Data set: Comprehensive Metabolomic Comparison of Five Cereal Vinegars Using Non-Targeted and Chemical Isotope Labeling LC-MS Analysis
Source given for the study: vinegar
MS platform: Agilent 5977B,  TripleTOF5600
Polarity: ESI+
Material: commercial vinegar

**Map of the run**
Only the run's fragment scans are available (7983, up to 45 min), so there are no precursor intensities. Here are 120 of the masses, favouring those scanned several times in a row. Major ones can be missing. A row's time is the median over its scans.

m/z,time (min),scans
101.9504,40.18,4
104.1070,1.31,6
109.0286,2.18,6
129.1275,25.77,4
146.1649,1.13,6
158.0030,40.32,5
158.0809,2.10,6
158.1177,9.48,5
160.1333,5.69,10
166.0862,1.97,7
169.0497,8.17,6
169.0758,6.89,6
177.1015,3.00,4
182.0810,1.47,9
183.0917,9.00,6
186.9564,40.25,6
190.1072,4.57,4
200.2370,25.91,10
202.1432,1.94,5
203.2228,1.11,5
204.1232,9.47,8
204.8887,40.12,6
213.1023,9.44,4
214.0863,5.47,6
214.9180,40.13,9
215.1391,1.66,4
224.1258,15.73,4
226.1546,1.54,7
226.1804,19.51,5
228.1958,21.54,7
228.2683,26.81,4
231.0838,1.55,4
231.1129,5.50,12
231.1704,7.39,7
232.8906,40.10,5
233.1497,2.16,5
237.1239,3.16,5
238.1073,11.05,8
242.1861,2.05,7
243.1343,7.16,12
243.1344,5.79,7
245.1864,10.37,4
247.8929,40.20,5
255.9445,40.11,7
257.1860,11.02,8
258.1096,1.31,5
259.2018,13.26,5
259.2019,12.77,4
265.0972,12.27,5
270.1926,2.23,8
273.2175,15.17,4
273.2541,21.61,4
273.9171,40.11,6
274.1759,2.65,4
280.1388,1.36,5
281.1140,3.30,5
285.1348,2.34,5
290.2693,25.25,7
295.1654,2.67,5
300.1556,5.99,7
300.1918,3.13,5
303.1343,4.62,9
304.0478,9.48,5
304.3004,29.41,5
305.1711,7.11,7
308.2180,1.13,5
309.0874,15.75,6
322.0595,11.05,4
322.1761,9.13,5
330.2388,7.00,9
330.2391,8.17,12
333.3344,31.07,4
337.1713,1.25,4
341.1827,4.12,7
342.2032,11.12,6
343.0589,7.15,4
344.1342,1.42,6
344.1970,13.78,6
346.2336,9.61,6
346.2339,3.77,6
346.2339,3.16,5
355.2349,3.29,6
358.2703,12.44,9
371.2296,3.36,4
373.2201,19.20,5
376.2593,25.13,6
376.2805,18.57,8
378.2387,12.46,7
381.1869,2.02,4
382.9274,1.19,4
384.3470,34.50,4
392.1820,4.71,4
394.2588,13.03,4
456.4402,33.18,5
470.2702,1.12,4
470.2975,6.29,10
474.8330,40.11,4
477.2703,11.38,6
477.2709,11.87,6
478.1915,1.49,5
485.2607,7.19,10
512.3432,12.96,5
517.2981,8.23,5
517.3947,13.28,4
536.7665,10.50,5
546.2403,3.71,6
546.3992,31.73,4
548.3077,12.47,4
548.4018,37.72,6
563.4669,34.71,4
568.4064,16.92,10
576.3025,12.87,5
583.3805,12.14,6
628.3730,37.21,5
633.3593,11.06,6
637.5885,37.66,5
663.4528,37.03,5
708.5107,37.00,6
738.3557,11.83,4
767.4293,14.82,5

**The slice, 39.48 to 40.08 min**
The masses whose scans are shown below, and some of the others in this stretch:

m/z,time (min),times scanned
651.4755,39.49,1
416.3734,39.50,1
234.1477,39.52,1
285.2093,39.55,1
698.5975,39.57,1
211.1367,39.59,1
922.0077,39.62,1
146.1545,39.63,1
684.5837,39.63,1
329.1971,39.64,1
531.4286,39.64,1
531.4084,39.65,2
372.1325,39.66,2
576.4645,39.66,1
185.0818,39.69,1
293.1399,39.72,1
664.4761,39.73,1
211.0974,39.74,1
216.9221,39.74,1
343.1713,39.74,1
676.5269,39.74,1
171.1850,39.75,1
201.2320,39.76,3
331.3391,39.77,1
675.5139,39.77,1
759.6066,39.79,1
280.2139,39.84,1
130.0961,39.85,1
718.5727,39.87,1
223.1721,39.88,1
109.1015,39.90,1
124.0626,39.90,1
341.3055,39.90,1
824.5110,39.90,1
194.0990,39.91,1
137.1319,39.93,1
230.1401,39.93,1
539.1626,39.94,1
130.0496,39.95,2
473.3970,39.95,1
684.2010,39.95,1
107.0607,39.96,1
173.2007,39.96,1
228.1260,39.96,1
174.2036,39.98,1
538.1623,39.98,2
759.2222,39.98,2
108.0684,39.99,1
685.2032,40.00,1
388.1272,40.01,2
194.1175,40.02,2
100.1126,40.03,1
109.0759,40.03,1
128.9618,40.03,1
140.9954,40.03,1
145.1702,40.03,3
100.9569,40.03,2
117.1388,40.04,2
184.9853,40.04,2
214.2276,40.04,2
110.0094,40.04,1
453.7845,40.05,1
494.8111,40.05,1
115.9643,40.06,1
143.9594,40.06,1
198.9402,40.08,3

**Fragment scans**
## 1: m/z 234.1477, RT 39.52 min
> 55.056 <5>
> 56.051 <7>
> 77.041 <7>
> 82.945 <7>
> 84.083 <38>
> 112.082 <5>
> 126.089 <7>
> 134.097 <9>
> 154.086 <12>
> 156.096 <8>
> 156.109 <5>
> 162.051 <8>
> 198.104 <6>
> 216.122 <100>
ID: Ion formula probably C14H20NO2+. Some main peaks are unassigned, so the spectrum may be mixed.

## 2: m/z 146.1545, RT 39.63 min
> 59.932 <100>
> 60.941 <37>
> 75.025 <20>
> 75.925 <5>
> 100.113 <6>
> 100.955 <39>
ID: Ion formula probably C8H20NO+. Some main peaks are unassigned, so the spectrum may be mixed.

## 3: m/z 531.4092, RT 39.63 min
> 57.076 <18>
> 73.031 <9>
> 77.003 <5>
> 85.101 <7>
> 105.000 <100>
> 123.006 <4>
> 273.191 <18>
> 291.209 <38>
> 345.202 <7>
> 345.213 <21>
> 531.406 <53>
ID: [M+H]+ of C30H58O5S; a weak lead is Didodecyl 3,3'-sulphinylbispropionate, CCCCCCCCCCCCOC(=O)CC[S+]([O-])CCC(=O)OCCCCCCCCCCCC or something close to it. This scan alone may not settle the call.
Fragment ions:
- 531.406 C30H59O5S+ precursor
- 105.000 C3H5O2S+
- 85.101 C6H13+

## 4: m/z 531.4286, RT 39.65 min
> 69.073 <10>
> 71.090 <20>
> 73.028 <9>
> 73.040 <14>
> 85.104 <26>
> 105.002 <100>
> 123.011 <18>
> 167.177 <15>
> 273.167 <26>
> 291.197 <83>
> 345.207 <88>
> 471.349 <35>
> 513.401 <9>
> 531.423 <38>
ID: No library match. No formula scored well. By mass alone: 73.040 C2H5N2O+, 73.028 C3H5O2+.

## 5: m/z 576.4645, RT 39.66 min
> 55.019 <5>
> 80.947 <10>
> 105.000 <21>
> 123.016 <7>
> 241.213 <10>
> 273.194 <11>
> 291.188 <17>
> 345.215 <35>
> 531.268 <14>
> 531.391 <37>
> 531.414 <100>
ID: Ion formula probably C32H66NO5S+. The call may need more than this one scan.

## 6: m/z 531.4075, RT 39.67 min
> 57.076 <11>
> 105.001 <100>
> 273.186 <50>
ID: [M+H]+ of C30H58O5S; a weak lead is Didodecyl 3,3'-sulphinylbispropionate, CCCCCCCCCCCCOC(=O)CC[S+]([O-])CCC(=O)OCCCCCCCCCCCC or something close to it.
Fragment ions:
- 273.186 C18H25O2+
- 105.001 C3H5O2S+

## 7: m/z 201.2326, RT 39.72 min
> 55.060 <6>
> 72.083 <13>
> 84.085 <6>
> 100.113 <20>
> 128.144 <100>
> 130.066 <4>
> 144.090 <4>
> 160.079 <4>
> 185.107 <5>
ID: Ion formula C12H29N2+; adduct and structure open. This scan alone may not settle the call.
Fragment ions:
- 128.144 C8H18N+ (loss of C4H11N)
- 100.113 C6H14N+ (loss of C6H15N)

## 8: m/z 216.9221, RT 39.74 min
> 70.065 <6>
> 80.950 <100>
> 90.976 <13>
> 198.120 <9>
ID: Ion formula probably C5H4Cl3O3+.

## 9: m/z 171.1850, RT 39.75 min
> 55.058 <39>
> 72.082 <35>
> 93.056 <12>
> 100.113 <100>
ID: Likely formula C10H22N2 ([M+H]+, ion C10H23N2+).
Fragment ions:
- 100.113 C6H14N+ (loss of C4H9N)

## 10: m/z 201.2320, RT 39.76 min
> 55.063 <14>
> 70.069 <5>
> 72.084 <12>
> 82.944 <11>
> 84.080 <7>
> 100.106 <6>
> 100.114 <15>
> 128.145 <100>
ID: Ion formula C12H29N2+; adduct and structure open. This scan alone may not settle the call. Some main peaks are unassigned, so the spectrum may be mixed.

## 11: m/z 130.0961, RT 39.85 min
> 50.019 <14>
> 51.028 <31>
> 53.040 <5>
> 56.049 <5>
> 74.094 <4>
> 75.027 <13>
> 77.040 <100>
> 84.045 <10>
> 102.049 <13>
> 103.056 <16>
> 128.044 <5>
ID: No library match. No formula scored well. By mass alone: 84.045 C4H6NO+, 56.049 C3H6N+.

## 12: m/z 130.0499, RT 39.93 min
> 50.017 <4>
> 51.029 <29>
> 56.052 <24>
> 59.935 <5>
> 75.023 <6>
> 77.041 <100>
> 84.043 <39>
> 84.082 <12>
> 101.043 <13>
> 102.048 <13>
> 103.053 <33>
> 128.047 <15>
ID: Ion formula C5H8NO3+; adduct and structure open.

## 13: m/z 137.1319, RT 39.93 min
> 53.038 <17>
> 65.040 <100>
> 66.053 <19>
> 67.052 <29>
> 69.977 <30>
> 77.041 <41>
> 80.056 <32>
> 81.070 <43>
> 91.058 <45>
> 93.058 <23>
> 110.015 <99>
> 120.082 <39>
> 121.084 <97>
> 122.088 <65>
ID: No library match. No formula scored well. Losses from the precursor: C4H8 to 81.070. By mass alone: 81.070 C6H9+.

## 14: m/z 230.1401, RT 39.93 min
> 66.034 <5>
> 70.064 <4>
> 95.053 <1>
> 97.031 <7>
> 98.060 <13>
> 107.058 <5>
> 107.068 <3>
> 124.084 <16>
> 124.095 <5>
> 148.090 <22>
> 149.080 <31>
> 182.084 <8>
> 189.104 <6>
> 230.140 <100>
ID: Ion formula C12H16N5+; adduct and structure open. This scan alone may not settle the call.

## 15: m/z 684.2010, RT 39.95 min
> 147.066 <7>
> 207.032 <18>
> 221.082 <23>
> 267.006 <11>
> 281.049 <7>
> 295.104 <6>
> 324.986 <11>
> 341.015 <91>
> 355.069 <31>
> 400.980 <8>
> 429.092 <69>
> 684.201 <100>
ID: Likely siloxane background ion.

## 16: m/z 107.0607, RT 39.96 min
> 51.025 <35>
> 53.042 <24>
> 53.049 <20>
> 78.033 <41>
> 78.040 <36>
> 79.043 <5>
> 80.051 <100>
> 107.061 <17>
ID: Ion formula probably C6H7N2+. Possibly formed in the source. Some main peaks are unassigned, so the spectrum may be mixed.

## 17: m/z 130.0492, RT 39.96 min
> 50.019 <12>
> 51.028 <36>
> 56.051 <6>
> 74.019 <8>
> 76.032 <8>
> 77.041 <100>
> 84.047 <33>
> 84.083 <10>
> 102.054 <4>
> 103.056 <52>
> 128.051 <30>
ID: Ion formula C5H8NO3+; adduct and structure open.

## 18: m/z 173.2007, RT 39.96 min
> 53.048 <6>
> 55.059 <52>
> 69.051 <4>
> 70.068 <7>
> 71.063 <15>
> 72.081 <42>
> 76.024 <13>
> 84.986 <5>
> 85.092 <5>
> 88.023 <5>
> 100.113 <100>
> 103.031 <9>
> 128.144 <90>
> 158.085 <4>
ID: Likely formula C10H24N2 ([M+H]+, ion C10H25N2+).
Fragment ions:
- 128.144 C8H18N+ (loss of C2H7N)
- 100.113 C6H14N+ (loss of C4H11N)
- 72.081 C4H10N+ (loss of C6H15N)

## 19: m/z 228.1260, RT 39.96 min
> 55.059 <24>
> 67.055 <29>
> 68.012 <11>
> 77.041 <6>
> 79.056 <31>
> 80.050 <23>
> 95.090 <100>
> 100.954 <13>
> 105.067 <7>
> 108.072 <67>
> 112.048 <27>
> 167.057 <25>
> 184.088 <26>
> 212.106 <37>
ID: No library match. No formula scored well. By mass alone: 80.050 C5H6N+, 67.055 C5H7+.

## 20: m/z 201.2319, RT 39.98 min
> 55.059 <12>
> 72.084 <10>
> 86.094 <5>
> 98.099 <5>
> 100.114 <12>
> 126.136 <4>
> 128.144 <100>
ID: Ion formula C12H29N2+; adduct and structure open. This scan alone may not settle the call.
Fragment ions:
- 128.144 C8H18N+ (loss of C4H11N)

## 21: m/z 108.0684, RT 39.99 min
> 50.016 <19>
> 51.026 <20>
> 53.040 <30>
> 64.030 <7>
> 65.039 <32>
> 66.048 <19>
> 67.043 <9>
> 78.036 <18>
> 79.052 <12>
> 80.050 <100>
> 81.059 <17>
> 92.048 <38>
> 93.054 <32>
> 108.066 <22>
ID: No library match. No formula scored well. Losses from the precursor: HCN to 81.059. By mass alone: 80.050 C5H6N+, 65.039 C5H5+.

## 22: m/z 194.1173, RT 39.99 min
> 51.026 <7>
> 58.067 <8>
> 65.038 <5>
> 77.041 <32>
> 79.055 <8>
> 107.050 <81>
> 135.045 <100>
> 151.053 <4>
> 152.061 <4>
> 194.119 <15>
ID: Ion formula C11H16NO2+; adduct and structure open.
Fragment ions:
- 194.119 C11H16NO2+ precursor
- 135.045 C8H7O2+ (loss of C3H9N)
- 107.050 C7H7O+ (loss of C4H9NO)
- 79.055 C6H7+ (loss of C5H9NO2)
- 65.038 C5H5+ (loss of C6H11NO2)

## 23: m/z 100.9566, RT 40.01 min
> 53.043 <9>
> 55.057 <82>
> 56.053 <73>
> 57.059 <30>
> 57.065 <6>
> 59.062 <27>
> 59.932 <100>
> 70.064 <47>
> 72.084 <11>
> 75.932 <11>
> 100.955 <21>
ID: Likely inorganic or metal-containing ion. This scan alone may not settle the call.

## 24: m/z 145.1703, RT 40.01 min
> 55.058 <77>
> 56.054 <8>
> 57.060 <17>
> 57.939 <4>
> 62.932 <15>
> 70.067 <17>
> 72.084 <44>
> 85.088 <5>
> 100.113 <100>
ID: Likely formula C8H20N2 ([M+H]+, ion C8H21N2+). Some main peaks are unassigned, so the spectrum may be mixed.

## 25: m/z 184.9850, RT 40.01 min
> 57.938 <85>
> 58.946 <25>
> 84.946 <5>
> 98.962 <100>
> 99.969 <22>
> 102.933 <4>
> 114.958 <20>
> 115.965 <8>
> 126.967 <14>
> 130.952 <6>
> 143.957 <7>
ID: Likely inorganic or metal-containing ion.

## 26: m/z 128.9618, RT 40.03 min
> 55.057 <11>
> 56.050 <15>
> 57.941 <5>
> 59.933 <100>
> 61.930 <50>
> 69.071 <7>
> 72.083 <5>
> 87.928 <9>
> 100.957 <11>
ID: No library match. No formula scored well.

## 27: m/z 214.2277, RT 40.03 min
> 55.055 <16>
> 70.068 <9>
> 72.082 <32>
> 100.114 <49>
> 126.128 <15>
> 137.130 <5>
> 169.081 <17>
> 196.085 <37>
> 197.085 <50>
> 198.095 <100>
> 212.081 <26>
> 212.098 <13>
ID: Ion formula probably C12H28N3+. Another ion of the same compound would help confirm this. Some main peaks are unassigned, so the spectrum may be mixed.

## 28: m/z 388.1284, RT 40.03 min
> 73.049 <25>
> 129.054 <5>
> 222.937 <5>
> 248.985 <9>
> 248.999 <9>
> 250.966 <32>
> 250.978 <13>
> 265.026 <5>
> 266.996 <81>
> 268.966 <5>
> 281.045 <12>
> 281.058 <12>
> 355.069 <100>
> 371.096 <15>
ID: Likely siloxane background ion.

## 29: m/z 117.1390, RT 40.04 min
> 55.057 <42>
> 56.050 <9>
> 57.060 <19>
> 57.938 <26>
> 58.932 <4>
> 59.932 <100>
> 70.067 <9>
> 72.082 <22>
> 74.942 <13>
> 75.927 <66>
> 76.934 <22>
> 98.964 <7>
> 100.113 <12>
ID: Likely formula C6H16N2 ([M+H]+, ion C6H17N2+). Some main peaks are unassigned, so the spectrum may be mixed.

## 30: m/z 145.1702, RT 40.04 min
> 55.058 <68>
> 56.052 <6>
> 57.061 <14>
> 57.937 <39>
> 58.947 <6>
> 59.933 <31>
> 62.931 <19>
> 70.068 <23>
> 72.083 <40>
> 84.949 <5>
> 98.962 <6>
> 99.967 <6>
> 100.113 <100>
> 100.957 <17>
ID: Likely formula C8H20N2 ([M+H]+, ion C8H21N2+). Some main peaks are unassigned, so the spectrum may be mixed.

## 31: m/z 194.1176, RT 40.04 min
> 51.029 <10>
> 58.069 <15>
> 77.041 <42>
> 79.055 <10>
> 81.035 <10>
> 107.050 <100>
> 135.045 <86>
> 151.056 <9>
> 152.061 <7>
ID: Ion formula C11H16NO2+; adduct and structure open.
Fragment ions:
- 135.045 C8H7O2+ (loss of C3H9N)
- 107.050 C7H7O+ (loss of C4H9NO)
- 79.055 C6H7+ (loss of C5H9NO2)

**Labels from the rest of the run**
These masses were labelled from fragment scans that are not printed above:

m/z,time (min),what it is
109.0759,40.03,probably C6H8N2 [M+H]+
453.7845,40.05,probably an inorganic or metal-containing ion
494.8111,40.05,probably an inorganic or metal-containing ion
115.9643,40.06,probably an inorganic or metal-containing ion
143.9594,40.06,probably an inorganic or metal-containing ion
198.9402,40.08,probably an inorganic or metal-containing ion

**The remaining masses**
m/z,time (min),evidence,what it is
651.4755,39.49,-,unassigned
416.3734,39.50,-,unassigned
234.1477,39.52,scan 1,tentatively C14H20NO2+ (the spectrum may be mixed)
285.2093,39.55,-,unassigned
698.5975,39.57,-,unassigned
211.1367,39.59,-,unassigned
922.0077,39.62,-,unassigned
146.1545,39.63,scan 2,tentatively C8H20NO+ (the spectrum may be mixed)
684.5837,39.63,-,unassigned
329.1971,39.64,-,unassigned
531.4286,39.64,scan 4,unassigned
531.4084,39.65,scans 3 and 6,"tentatively Didodecyl 3,3'-sulphinylbispropionate or an isomer, C30H58O5S [M+H]+, usually a lab contaminant"
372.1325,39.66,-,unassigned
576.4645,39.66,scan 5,tentatively C32H66NO5S+
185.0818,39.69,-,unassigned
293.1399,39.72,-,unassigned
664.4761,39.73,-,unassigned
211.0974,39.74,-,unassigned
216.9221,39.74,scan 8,tentatively C5H4Cl3O3+
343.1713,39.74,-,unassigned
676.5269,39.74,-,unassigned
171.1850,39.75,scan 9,probably C10H22N2 [M+H]+
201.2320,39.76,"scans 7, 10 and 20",probably C12H29N2+
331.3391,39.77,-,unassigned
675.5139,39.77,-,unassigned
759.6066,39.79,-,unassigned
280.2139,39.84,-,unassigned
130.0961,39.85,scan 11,unassigned
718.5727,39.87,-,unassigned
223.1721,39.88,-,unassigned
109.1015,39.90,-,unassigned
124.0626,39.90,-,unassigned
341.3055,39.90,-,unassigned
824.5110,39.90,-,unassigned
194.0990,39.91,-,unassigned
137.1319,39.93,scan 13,unassigned
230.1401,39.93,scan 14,probably C12H16N5+
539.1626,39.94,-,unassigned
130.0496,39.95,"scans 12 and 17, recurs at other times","probably C5H8NO3+ (perhaps background, or a peak's tail)"
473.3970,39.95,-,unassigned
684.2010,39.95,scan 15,probably a siloxane background ion
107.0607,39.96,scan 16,tentatively C6H7N2+ (the spectrum may be mixed)
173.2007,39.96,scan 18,probably C10H24N2 [M+H]+
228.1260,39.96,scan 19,unassigned
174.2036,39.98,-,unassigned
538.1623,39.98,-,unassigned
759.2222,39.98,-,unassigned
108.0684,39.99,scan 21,unassigned
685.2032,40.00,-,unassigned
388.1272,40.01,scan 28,probably a siloxane background ion
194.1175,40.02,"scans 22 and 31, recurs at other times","C11H16NO2+ (perhaps background, or a peak's tail)"
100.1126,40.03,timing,probably [M+H-NH3]+ of the molecule that gives 117.1388 (C6H16N2)
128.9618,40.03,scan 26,unassigned
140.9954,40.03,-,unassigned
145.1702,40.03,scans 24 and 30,probably C8H20N2 [M+H]+ (the spectrum may be mixed)
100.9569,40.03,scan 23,probably an inorganic or metal-containing ion
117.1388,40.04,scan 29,probably C6H16N2 [M+H]+ (the spectrum may be mixed)
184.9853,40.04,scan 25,probably an inorganic or metal-containing ion
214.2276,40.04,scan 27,tentatively C12H28N3+ (the spectrum may be mixed)
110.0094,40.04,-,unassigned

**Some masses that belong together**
- At 40.04 min, 2 masses probably come from one molecule, C6H16N2: 117.1388 [M+H]+ and 100.1126 [M+H-NH3]+.